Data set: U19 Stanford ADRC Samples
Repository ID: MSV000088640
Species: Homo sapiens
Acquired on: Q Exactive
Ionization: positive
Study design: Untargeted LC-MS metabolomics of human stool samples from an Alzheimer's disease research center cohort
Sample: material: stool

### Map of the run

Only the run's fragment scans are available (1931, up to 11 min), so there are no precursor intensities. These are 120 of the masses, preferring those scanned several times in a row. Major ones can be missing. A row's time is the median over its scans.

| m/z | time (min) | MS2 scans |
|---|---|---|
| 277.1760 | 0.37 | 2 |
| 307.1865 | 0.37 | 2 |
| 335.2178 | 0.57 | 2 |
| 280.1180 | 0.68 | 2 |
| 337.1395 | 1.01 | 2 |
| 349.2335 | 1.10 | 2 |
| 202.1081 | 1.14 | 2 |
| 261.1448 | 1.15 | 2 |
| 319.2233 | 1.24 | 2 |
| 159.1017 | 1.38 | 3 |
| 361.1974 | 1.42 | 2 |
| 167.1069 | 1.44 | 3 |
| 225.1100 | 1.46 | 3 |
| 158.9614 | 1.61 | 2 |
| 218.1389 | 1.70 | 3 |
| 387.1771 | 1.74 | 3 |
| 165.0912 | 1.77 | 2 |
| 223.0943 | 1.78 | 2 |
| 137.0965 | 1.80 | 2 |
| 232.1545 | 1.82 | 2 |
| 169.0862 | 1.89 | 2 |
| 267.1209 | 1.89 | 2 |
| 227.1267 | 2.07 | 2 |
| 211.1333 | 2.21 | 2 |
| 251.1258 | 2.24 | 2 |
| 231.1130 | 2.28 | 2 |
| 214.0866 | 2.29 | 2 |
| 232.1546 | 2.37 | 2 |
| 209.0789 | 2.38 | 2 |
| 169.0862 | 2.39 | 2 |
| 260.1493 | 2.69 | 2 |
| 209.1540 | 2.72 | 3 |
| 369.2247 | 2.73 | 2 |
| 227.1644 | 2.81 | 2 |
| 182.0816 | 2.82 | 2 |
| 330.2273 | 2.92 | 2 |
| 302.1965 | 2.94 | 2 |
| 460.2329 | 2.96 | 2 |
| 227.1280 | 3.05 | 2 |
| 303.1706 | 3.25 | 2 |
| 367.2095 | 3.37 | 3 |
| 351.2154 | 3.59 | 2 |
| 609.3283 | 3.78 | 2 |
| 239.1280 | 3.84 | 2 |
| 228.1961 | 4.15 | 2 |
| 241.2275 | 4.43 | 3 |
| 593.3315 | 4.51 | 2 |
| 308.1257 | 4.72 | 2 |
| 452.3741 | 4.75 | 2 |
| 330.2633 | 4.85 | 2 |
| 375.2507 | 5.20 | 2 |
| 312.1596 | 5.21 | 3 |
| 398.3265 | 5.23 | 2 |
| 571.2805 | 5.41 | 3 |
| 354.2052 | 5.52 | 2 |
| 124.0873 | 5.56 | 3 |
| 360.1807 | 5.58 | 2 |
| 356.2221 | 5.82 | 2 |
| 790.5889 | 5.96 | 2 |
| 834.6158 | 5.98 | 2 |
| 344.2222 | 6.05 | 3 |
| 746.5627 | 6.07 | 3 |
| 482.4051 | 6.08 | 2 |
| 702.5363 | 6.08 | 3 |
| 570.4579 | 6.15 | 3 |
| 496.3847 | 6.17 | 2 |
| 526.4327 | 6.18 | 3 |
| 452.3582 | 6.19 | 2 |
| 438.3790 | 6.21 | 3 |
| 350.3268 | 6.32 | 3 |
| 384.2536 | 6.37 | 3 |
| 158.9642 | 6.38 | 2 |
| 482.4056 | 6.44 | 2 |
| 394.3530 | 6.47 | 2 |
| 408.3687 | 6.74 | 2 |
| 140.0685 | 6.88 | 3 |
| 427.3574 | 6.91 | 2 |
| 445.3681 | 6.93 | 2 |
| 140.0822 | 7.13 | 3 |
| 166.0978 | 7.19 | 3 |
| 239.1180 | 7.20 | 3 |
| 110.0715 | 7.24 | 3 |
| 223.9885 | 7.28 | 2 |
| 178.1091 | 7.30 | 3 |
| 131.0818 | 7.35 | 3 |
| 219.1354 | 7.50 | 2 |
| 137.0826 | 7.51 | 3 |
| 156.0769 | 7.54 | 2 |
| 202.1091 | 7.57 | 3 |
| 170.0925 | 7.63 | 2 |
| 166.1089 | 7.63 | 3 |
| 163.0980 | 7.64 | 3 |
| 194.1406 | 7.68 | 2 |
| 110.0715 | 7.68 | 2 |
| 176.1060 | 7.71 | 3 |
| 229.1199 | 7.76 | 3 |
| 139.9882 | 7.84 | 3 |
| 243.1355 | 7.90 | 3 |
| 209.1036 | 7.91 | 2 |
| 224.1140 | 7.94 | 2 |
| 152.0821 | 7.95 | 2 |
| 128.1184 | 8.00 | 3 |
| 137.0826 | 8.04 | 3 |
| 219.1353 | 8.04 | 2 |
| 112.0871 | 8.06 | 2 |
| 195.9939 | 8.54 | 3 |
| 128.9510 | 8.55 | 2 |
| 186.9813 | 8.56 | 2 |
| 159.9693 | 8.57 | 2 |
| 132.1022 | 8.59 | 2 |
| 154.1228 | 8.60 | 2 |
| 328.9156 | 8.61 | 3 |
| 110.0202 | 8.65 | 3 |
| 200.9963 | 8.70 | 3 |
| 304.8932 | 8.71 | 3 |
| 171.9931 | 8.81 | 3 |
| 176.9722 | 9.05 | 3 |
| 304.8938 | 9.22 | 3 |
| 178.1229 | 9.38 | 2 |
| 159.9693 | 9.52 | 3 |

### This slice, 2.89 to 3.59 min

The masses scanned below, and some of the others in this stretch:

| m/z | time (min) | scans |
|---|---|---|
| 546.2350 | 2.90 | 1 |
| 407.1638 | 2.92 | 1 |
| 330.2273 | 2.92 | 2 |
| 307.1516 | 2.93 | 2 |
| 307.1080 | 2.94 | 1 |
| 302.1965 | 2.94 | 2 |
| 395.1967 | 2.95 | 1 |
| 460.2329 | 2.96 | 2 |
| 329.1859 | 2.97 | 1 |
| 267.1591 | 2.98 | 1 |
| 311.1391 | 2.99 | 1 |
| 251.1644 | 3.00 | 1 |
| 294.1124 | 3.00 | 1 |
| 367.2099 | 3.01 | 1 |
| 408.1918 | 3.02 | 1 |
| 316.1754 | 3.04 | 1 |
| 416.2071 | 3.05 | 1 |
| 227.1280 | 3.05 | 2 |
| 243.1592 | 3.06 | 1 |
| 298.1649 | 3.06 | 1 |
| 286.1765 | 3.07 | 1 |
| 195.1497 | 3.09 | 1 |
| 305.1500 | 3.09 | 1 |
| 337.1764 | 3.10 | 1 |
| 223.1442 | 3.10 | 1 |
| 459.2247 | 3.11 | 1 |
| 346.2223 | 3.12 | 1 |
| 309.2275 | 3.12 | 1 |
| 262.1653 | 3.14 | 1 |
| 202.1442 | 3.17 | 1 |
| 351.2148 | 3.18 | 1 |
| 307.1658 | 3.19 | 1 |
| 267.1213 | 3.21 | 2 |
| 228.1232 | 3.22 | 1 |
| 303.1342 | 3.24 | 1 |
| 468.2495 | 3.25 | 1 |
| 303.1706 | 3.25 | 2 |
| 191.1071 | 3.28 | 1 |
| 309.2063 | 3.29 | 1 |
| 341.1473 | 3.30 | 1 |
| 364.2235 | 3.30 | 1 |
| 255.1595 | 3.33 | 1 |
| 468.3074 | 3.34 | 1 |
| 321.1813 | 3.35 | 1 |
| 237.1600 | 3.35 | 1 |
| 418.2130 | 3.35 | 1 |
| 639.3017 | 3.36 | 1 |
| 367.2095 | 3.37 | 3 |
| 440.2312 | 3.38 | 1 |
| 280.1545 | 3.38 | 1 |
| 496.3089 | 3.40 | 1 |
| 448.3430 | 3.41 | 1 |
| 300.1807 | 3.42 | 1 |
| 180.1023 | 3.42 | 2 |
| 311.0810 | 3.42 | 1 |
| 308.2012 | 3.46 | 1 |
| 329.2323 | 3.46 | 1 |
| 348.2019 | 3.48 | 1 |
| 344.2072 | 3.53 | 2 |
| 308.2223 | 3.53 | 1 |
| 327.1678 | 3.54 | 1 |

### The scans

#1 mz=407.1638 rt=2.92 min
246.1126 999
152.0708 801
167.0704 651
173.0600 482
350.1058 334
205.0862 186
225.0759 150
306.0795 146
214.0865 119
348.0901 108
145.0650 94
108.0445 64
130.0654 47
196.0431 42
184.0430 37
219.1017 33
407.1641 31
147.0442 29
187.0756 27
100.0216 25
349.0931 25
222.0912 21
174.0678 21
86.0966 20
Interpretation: Best ion formula, uncertain: C20H27N2O5S+. (p = 0.62).
Fragment ions:
108.0445 C6H6NO+
130.0654 C9H8N+
145.0650 C10H9O+
152.0708 C8H10NO2+
167.0704 C9H11O3+
173.0600 C11H9O2+
196.0431 C9H10NO2S+
205.0862 C12H13O3+
214.0865 C13H12NO2+
225.0759 C11H13O5+
246.1126 C14H16NO3+
306.0795 C15H16NO4S+
348.0901 C17H18NO5S+
350.1058 C17H20NO5S+
407.1641 C20H27N2O5S+ (precursor)

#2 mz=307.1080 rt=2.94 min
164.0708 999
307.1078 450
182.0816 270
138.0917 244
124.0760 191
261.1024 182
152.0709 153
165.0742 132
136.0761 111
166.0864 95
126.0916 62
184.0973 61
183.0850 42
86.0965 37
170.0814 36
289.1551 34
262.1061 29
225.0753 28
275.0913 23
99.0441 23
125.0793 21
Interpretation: Best ion formula, uncertain: C18H15N2O3+. (p = 0.59).
Fragment ions:
136.0761 C8H10NO+
152.0709 C8H10NO2+
164.0708 C9H10NO2+
261.1024 C17H13N2O+
307.1078 C18H15N2O3+ (precursor)

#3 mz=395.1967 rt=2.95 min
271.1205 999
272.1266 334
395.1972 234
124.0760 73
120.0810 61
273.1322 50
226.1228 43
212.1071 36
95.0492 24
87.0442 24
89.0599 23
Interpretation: Best ion formula, uncertain: C23H27N2O4+. (p = 0.81).
Fragment ions:
120.0810 C8H10N+
124.0760 C7H10NO+
226.1228 C15H16NO+
271.1205 C16H17NO3+•
395.1972 C23H27N2O4+ (precursor)

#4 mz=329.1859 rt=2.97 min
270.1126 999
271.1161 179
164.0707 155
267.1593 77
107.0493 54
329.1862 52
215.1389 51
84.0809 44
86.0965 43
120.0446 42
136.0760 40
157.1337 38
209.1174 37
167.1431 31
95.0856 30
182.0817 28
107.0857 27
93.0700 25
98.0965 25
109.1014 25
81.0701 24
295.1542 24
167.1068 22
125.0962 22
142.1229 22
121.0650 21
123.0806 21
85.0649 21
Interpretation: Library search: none. Formula candidates: C19H25N2O3+, score 0.48. Precursor loses C3H9N to 270.1126. By mass alone: 107.0493 C7H7O+.

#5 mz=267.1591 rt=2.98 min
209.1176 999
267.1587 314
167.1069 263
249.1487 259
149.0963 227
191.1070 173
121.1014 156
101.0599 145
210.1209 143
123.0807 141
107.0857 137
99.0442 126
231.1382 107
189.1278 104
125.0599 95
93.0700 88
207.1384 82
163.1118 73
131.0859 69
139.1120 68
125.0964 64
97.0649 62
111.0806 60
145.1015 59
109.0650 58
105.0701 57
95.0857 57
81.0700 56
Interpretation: Composition C15H23O4+; not identified further. (p = 1.00).
Fragment ions:
81.0700 C6H9+
93.0700 C7H9+
95.0857 C7H11+
97.0649 C6H9O+
99.0442 C5H7O2+
101.0599 C5H9O2+
105.0701 C8H9+
107.0857 C8H11+
109.0650 C7H9O+
111.0806 C7H11O+
121.1014 C9H13+
123.0807 C8H11O+
125.0599 C7H9O2+
125.0964 C8H13O+
131.0859 C10H11+
139.1120 C9H15O+
145.1015 C11H13+
149.0963 C10H13O+
163.1118 C11H15O+
167.1069 C10H15O2+
189.1278 C13H17O+
191.1070 C12H15O2+
207.1384 C13H19O2+
209.1176 C12H17O3+
231.1382 C15H19O2+
249.1487 C15H21O3+
267.1587 C15H23O4+ (precursor)

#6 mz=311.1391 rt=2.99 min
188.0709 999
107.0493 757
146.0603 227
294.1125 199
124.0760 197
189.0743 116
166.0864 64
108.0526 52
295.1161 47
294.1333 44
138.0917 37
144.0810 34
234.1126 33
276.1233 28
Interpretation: Likely formula C18H18N2O3 ([M+H]+, ion C18H19N2O3+). (p = 0.99).
Fragment ions:
107.0493 C7H7O+
124.0760 C7H10NO+
146.0603 C9H8NO+
166.0864 C9H12NO2+
188.0709 C11H10NO2+
294.1125 C18H16NO3+

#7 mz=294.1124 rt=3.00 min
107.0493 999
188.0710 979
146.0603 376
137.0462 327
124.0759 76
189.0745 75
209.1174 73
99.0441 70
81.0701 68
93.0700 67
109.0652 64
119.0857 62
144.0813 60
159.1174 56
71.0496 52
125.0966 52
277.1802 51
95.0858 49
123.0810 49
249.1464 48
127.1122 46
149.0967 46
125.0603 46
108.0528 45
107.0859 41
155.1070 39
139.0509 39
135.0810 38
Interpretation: Appears at about the same time as scan 6, and the two masses fit one molecule, C18H18N2O3, as [M+H]+ there and [M+H-NH3]+ here. The ion is then C18H16NO3+.
Fragment ions:
71.0496 C4H7O+
81.0701 C6H9+
93.0700 C7H9+
99.0441 C5H7O2+
107.0493 C7H7O+
107.0859 C8H11+
109.0652 C7H9O+
119.0857 C9H11+
123.0810 C8H11O+
124.0759 C7H10NO+
125.0603 C7H9O2+
144.0813 C10H10N+
146.0603 C9H8NO+
188.0710 C11H10NO2+

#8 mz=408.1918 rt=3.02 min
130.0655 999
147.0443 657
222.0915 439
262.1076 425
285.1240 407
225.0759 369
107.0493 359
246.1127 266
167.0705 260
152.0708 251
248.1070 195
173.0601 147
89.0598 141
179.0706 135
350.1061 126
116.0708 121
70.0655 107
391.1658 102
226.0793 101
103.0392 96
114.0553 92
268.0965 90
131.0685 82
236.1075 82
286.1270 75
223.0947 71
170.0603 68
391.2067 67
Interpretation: Best ion formula, uncertain: C23H26N3O4+. (p = 0.59).
Fragment ions:
70.0655 C4H8N+
103.0392 C4H7O3+
107.0493 C7H7O+
114.0553 C5H8NO2+
116.0708 C5H10NO2+
130.0655 C9H8N+
147.0443 C9H7O2+
152.0708 C8H10NO2+
167.0705 C9H11O3+
170.0603 C11H8NO+
173.0601 C11H9O2+
179.0706 C10H11O3+
222.0915 C15H12NO+
236.1075 C16H14NO+
246.1127 C14H16NO3+
248.1070 C17H14NO+
262.1076 C14H16NO4+
268.0965 C16H14NO3+
285.1240 C16H17N2O3+
391.1658 C23H23N2O4+

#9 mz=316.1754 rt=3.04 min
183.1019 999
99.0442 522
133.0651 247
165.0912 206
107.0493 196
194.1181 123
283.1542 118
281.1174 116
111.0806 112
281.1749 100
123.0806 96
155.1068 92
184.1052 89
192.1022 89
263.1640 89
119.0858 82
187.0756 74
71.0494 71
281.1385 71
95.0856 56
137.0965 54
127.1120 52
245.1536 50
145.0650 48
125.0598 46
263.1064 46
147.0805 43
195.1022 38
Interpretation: Likely formula C15H22O6 ([M+NH4]+, ion C15H26NO6+). (p = 0.97).
Fragment ions:
71.0494 C4H7O+
95.0856 C7H11+
99.0442 C5H7O2+
107.0493 C7H7O+
111.0806 C7H11O+
119.0858 C9H11+
123.0806 C8H11O+
125.0598 C7H9O2+
127.1120 C8H15O+
133.0651 C9H9O+
137.0965 C9H13O+
145.0650 C10H9O+
147.0805 C10H11O+
155.1068 C9H15O2+
165.0912 C10H13O2+
183.1019 C10H15O3+
187.0756 C12H11O2+
194.1181 C11H16NO2+
281.1385 C15H21O5+

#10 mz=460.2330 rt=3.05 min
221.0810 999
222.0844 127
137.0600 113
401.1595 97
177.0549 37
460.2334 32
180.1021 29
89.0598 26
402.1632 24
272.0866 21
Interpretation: Best ion formula, uncertain: C25H34NO7+. (p = 0.66).
Chance of each structure for C25H34NO7 [M]+:
0.11 COc1cc(CC(CO)Oc2ccc(C=CC(=O)OCC[N+](C)(C)C)cc2OC)ccc1O (in silico)
0.89 something else
Fragment ions:
137.0600 C8H9O2+
221.0810 C12H13O4+
401.1595 C22H25O7+
460.2334 C25H34NO7+ (precursor)

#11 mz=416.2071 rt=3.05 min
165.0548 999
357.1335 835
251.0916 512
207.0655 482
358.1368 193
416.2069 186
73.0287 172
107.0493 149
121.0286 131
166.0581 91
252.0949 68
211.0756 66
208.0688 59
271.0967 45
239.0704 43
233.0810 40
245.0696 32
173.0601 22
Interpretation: Best ion formula, uncertain: C23H30NO6+. (p = 0.55).
Fragment ions:
73.0287 C3H5O2+
107.0493 C7H7O+
121.0286 C7H5O2+
165.0548 C9H9O3+
207.0655 C11H11O4+
211.0756 C14H11O2+
233.0810 C13H13O4+
239.0704 C15H11O3+
251.0916 C13H15O5+
271.0967 C16H15O4+
357.1335 C20H21O6+
416.2069 C23H30NO6+ (precursor)

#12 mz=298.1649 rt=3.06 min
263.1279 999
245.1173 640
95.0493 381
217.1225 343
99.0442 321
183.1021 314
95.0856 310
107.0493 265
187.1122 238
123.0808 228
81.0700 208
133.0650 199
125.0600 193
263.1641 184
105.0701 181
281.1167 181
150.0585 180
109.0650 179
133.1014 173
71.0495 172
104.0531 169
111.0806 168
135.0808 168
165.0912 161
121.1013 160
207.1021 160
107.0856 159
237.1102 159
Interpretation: Best ion formula, uncertain: C15H24NO5+. (p = 0.83).
Fragment ions:
71.0495 C4H7O+
81.0700 C6H9+
95.0493 C6H7O+
95.0856 C7H11+
99.0442 C5H7O2+
105.0701 C8H9+
107.0493 C7H7O+
107.0856 C8H11+
109.0650 C7H9O+
111.0806 C7H11O+
121.1013 C9H13+
123.0808 C8H11O+
125.0600 C7H9O2+
133.0650 C9H9O+
133.1014 C10H13+
135.0808 C9H11O+
165.0912 C10H13O2+
183.1021 C10H15O3+
187.1122 C13H15O+
207.1021 C12H15O3+
217.1225 C14H17O2+
245.1173 C15H17O3+
263.1279 C15H19O4+

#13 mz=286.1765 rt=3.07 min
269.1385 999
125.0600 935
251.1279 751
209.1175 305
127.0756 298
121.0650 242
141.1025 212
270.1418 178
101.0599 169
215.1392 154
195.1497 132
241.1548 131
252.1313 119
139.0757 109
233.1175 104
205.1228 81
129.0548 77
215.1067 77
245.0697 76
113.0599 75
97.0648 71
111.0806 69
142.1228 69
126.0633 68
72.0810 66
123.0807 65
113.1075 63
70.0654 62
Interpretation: Best ion formula, uncertain: C13H24N3O4+. The call may need more than this one scan. (p = 0.71).
Fragment ions:
70.0654 C4H8N+
72.0810 C4H10N+
97.0648 C6H9O+
101.0599 C5H9O2+
111.0806 C7H11O+
113.0599 C6H9O2+
113.1075 C6H13N2+
121.0650 C8H9O+
123.0807 C8H11O+
125.0600 C7H9O2+
127.0756 C7H11O2+
129.0548 C6H9O3+
139.0757 C8H11O2+
141.1025 C7H13N2O+
142.1228 C8H16NO+
195.1497 C11H19N2O+
209.1175 C12H17O3+
215.1392 C10H19N2O3+
241.1548 C12H21N2O3+

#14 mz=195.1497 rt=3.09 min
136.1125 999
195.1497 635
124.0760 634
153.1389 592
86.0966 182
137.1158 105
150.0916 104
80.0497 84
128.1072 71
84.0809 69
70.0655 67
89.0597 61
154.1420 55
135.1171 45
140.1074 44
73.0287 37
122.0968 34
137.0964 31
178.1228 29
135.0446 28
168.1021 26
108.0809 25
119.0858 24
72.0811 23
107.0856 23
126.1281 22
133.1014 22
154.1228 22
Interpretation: Composition C11H19N2O+; not identified further. May be an in-source fragment. (p = 0.99).
Fragment ions:
70.0655 C4H8N+
80.0497 C5H6N+
84.0809 C5H10N+
86.0966 C5H12N+
124.0760 C7H10NO+
128.1072 C7H14NO+
135.1171 C10H15+
136.1125 C9H14N+
140.1074 C8H14NO+
150.0916 C9H12NO+
153.1389 C9H17N2+
195.1497 C11H19N2O+ (precursor)

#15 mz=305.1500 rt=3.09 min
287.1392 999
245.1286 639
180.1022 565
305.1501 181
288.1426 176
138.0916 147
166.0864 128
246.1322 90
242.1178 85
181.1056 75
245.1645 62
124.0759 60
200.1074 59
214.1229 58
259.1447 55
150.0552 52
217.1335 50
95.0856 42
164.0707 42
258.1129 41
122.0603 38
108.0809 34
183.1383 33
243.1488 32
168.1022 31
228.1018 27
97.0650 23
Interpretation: Likely formula C16H20N2O4 ([M+H]+, ion C16H21N2O4+). (p = 0.96).
Fragment ions:
95.0856 C7H11+
124.0759 C7H10NO+
138.0916 C8H12NO+
150.0552 C8H8NO2+
164.0707 C9H10NO2+
166.0864 C9H12NO2+
180.1022 C10H14NO2+
200.1074 C13H14NO+
214.1229 C14H16NO+
217.1335 C13H17N2O+
242.1178 C15H16NO2+
245.1286 C14H17N2O2+
258.1129 C15H16NO3+
259.1447 C15H19N2O2+
287.1392 C16H19N2O3+
305.1501 C16H21N2O4+ (precursor)

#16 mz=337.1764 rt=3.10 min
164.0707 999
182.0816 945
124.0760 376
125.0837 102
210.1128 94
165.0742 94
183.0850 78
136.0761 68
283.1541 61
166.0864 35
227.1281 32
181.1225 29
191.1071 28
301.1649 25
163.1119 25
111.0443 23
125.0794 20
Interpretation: Best ion formula, uncertain: C17H25N2O5+. This scan alone may not settle the call. (p = 0.73).
Fragment ions:
124.0760 C7H10NO+
136.0761 C8H10NO+
164.0707 C9H10NO2+
182.0816 C9H12NO3+
210.1128 C11H16NO3+
283.1541 C15H23O5+

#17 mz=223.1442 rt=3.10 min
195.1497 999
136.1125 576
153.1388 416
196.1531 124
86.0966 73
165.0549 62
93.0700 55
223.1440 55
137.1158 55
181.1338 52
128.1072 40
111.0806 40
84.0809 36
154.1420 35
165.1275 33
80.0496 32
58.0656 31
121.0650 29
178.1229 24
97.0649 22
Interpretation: Composition C12H19N2O2+; not identified further. (p = 1.00).
Fragment ions:
86.0966 C5H12N+
93.0700 C7H9+
128.1072 C7H14NO+
136.1125 C9H14N+
153.1388 C9H17N2+
181.1338 C10H17N2O+
195.1497 C11H19N2O+
223.1440 C12H19N2O2+ (precursor)

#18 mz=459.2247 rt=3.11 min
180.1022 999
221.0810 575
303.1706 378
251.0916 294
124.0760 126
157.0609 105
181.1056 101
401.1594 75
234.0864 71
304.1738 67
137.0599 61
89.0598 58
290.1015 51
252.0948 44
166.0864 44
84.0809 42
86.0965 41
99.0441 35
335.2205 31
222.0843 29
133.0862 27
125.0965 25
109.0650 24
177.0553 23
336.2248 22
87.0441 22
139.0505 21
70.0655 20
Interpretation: Best ion formula, uncertain: C22H35O10+. The call may need more than this one scan. Some main peaks are unassigned, so the spectrum may be mixed.

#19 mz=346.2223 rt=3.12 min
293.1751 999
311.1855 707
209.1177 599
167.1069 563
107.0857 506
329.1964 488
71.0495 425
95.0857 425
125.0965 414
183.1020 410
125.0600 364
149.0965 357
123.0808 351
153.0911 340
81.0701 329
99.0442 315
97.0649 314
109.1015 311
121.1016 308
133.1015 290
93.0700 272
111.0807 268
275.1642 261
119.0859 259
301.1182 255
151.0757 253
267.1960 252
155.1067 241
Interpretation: Composition C17H32NO6+; not identified further. (p = 1.00).
Fragment ions:
71.0495 C4H7O+
81.0701 C6H9+
93.0700 C7H9+
95.0857 C7H11+
97.0649 C6H9O+
99.0442 C5H7O2+
107.0857 C8H11+
109.1015 C8H13+
111.0807 C7H11O+
119.0859 C9H11+
121.1016 C9H13+
123.0808 C8H11O+
125.0600 C7H9O2+
125.0965 C8H13O+
133.1015 C10H13+
149.0965 C10H13O+
151.0757 C9H11O2+
153.0911 C9H13O2+
155.1067 C9H15O2+
167.1069 C10H15O2+
183.1020 C10H15O3+
267.1960 C16H27O3+
275.1642 C17H23O3+
293.1751 C17H25O4+
311.1855 C17H27O5+
329.1964 C17H29O6+

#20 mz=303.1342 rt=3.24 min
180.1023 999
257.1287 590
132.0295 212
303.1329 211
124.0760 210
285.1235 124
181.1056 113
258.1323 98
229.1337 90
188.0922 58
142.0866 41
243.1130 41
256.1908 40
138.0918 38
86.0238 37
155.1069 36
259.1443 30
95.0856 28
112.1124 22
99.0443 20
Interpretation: Composition C16H19N2O4+; not identified further. (p = 0.99).
Fragment ions:
124.0760 C7H10NO+
132.0295 C4H6NO4+
142.0866 C7H12NO2+
180.1023 C10H14NO2+
188.0922 C8H14NO4+
229.1337 C14H17N2O+
243.1130 C14H15N2O2+
257.1287 C15H17N2O2+
285.1235 C16H17N2O3+
303.1329 C16H19N2O4+ (precursor)

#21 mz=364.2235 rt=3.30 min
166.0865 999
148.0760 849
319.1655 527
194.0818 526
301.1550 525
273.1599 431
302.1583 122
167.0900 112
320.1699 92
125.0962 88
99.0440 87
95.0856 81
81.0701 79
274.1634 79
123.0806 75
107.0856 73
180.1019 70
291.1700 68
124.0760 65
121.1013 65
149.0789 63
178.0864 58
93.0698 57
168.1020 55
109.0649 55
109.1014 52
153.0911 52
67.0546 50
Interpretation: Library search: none. Formula candidates: C19H30N3O4+, score 0.71. Top candidate: [M+H]+ of C19H29N3O4. Assuming C19H30N3O4+: fragments: 319.1655 C17H23N2O4+, 301.1550 C17H21N2O3+, 291.1700 C16H23N2O3+, 273.1599 C16H21N2O2+, 194.0818 C10H12NO3+, 180.1019 C10H14NO2+, 178.0864 C10H12NO2+, 168.1020 C9H14NO2+, 166.0865 C9H12NO2+, 153.0911 C9H13O2+, 148.0760 C9H10NO+, 125.0962 C8H13O+, 124.0760 C7H10NO+, 123.0806 C8H11O+, 121.1013 C9H13+, 109.1014 C8H13+, 109.0649 C7H9O+, 107.0856 C8H11+, 99.0440 C5H7O2+, 95.0856 C7H11+, 93.0698 C7H9+, 81.0701 C6H9+, 67.0546 C5H7+. Precursor loses C2H7N to 319.1655, C3H9NO2 to 273.1599.

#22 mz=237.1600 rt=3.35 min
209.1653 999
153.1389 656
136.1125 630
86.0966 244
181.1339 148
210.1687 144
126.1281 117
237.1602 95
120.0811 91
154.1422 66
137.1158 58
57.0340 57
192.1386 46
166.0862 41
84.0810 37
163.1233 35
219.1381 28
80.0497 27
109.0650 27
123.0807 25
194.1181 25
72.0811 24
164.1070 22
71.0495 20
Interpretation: Likely formula C13H20N2O2 ([M+H]+, ion C13H21N2O2+). (p = 0.72).
Fragment ions:
57.0340 C3H5O+
86.0966 C5H12N+
120.0811 C8H10N+
126.1281 C8H16N+
136.1125 C9H14N+
153.1389 C9H17N2+
166.0862 C9H12NO2+
181.1339 C10H17N2O+
192.1386 C12H18NO+
209.1653 C12H21N2O+
237.1602 C13H21N2O2+ (precursor)

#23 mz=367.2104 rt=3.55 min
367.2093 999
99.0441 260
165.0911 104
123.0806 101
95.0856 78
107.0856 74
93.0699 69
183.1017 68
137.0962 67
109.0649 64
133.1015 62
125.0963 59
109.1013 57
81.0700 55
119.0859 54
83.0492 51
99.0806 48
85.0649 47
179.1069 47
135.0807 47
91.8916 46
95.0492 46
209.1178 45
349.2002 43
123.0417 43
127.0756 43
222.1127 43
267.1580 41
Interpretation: Best ion formula, uncertain: C18H32NaO6+. (p = 0.56).
Fragment ions:
81.0700 C6H9+
83.0492 C5H7O+
85.0649 C5H9O+
93.0699 C7H9+
95.0492 C6H7O+
95.0856 C7H11+
99.0441 C5H7O2+
99.0806 C6H11O+
107.0856 C8H11+
109.0649 C7H9O+
109.1013 C8H13+
119.0859 C9H11+
123.0417 C5H8NaO2+
123.0806 C8H11O+
125.0963 C8H13O+
127.0756 C7H11O2+
133.1015 C10H13+
135.0807 C9H11O+
137.0962 C9H13O+
165.0911 C10H13O2+
179.1069 C11H15O2+
183.1017 C10H15O3+
209.1178 C12H17O3+
267.1580 C13H24NaO4+
349.2002 C18H30NaO5+
367.2093 C18H32NaO6+ (precursor)

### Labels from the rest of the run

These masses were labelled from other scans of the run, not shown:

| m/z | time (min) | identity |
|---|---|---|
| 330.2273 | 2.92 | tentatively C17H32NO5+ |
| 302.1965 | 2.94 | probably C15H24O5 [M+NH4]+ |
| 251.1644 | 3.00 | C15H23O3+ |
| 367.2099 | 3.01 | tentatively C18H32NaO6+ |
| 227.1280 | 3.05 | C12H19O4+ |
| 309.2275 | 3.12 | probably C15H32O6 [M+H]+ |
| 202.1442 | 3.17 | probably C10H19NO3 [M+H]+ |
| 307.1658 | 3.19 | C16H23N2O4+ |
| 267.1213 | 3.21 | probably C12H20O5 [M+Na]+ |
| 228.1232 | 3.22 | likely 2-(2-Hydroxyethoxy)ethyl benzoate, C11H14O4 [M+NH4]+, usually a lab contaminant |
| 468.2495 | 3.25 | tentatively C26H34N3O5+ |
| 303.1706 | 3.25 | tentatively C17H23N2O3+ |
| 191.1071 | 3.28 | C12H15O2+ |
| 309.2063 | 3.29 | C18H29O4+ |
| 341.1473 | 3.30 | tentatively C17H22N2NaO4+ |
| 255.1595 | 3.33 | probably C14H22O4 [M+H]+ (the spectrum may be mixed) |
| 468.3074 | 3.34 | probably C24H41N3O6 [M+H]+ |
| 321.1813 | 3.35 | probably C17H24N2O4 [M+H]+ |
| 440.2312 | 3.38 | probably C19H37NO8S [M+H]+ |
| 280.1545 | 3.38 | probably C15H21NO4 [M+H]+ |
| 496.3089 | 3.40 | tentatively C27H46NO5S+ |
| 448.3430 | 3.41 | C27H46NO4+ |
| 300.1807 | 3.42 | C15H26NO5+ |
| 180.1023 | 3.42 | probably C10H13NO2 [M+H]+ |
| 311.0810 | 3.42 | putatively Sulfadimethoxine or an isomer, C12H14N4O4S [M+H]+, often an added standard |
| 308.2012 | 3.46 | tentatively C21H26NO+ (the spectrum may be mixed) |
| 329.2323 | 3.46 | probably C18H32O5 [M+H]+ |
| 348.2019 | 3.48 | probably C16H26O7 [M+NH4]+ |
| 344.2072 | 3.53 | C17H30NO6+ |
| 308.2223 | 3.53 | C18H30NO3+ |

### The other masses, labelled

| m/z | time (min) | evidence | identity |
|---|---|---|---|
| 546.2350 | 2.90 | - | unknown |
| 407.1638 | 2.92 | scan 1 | tentatively C20H27N2O5S+ |
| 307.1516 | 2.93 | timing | probably [M+Na]+ of the molecule that gives 302.1965 (C15H24O5) |
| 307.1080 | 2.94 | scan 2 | tentatively C18H15N2O3+ |
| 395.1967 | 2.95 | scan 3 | tentatively C23H27N2O4+ |
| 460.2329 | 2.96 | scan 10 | tentatively C25H34NO7+ |
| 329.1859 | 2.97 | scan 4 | unknown |
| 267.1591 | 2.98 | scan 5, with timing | probably [M+H-H2O]+ of the molecule that gives 302.1965 (C15H24O5) |
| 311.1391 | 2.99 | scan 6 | probably C18H18N2O3 [M+H]+ |
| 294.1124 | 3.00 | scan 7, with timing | probably [M+H-NH3]+ of the molecule that gives 311.1391 (C18H18N2O3) |
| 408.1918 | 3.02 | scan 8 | tentatively C23H26N3O4+ |
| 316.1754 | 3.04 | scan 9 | probably C15H22O6 [M+NH4]+ |
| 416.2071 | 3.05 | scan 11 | tentatively C23H30NO6+ |
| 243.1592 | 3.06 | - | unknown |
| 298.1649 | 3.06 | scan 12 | tentatively C15H24NO5+ |
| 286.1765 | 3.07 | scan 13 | tentatively C13H24N3O4+ |
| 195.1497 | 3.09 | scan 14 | C11H19N2O+ |
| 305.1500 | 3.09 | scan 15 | probably C16H20N2O4 [M+H]+ |
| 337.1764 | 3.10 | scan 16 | tentatively C17H25N2O5+ |
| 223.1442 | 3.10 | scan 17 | C12H19N2O2+ |
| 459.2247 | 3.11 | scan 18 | tentatively C22H35O10+ (the spectrum may be mixed) |
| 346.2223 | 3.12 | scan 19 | C17H32NO6+ |
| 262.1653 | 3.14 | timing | probably [M+NH4]+ of the molecule that gives 267.1213 (C12H20O5) |
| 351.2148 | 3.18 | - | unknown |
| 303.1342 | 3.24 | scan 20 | C16H19N2O4+ |
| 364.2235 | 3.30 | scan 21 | unknown |
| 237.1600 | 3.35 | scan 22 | probably C13H20N2O2 [M+H]+ |
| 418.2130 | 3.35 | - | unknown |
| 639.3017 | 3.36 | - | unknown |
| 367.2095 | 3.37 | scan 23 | tentatively C18H32NaO6+ |
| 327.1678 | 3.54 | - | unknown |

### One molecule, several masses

- At 2.94 min, 3 masses probably come from one molecule, C15H24O5: 302.1965 [M+NH4]+, 307.1516 [M+Na]+ and 267.1591 [M+H-H2O]+.
- At 2.99 min, 2 masses probably come from one molecule, C18H18N2O3: 311.1391 [M+H]+ and 294.1124 [M+H-NH3]+.
- At 3.21 min, 2 masses probably come from one molecule, C12H20O5: 267.1213 [M+Na]+ and 262.1653 [M+NH4]+.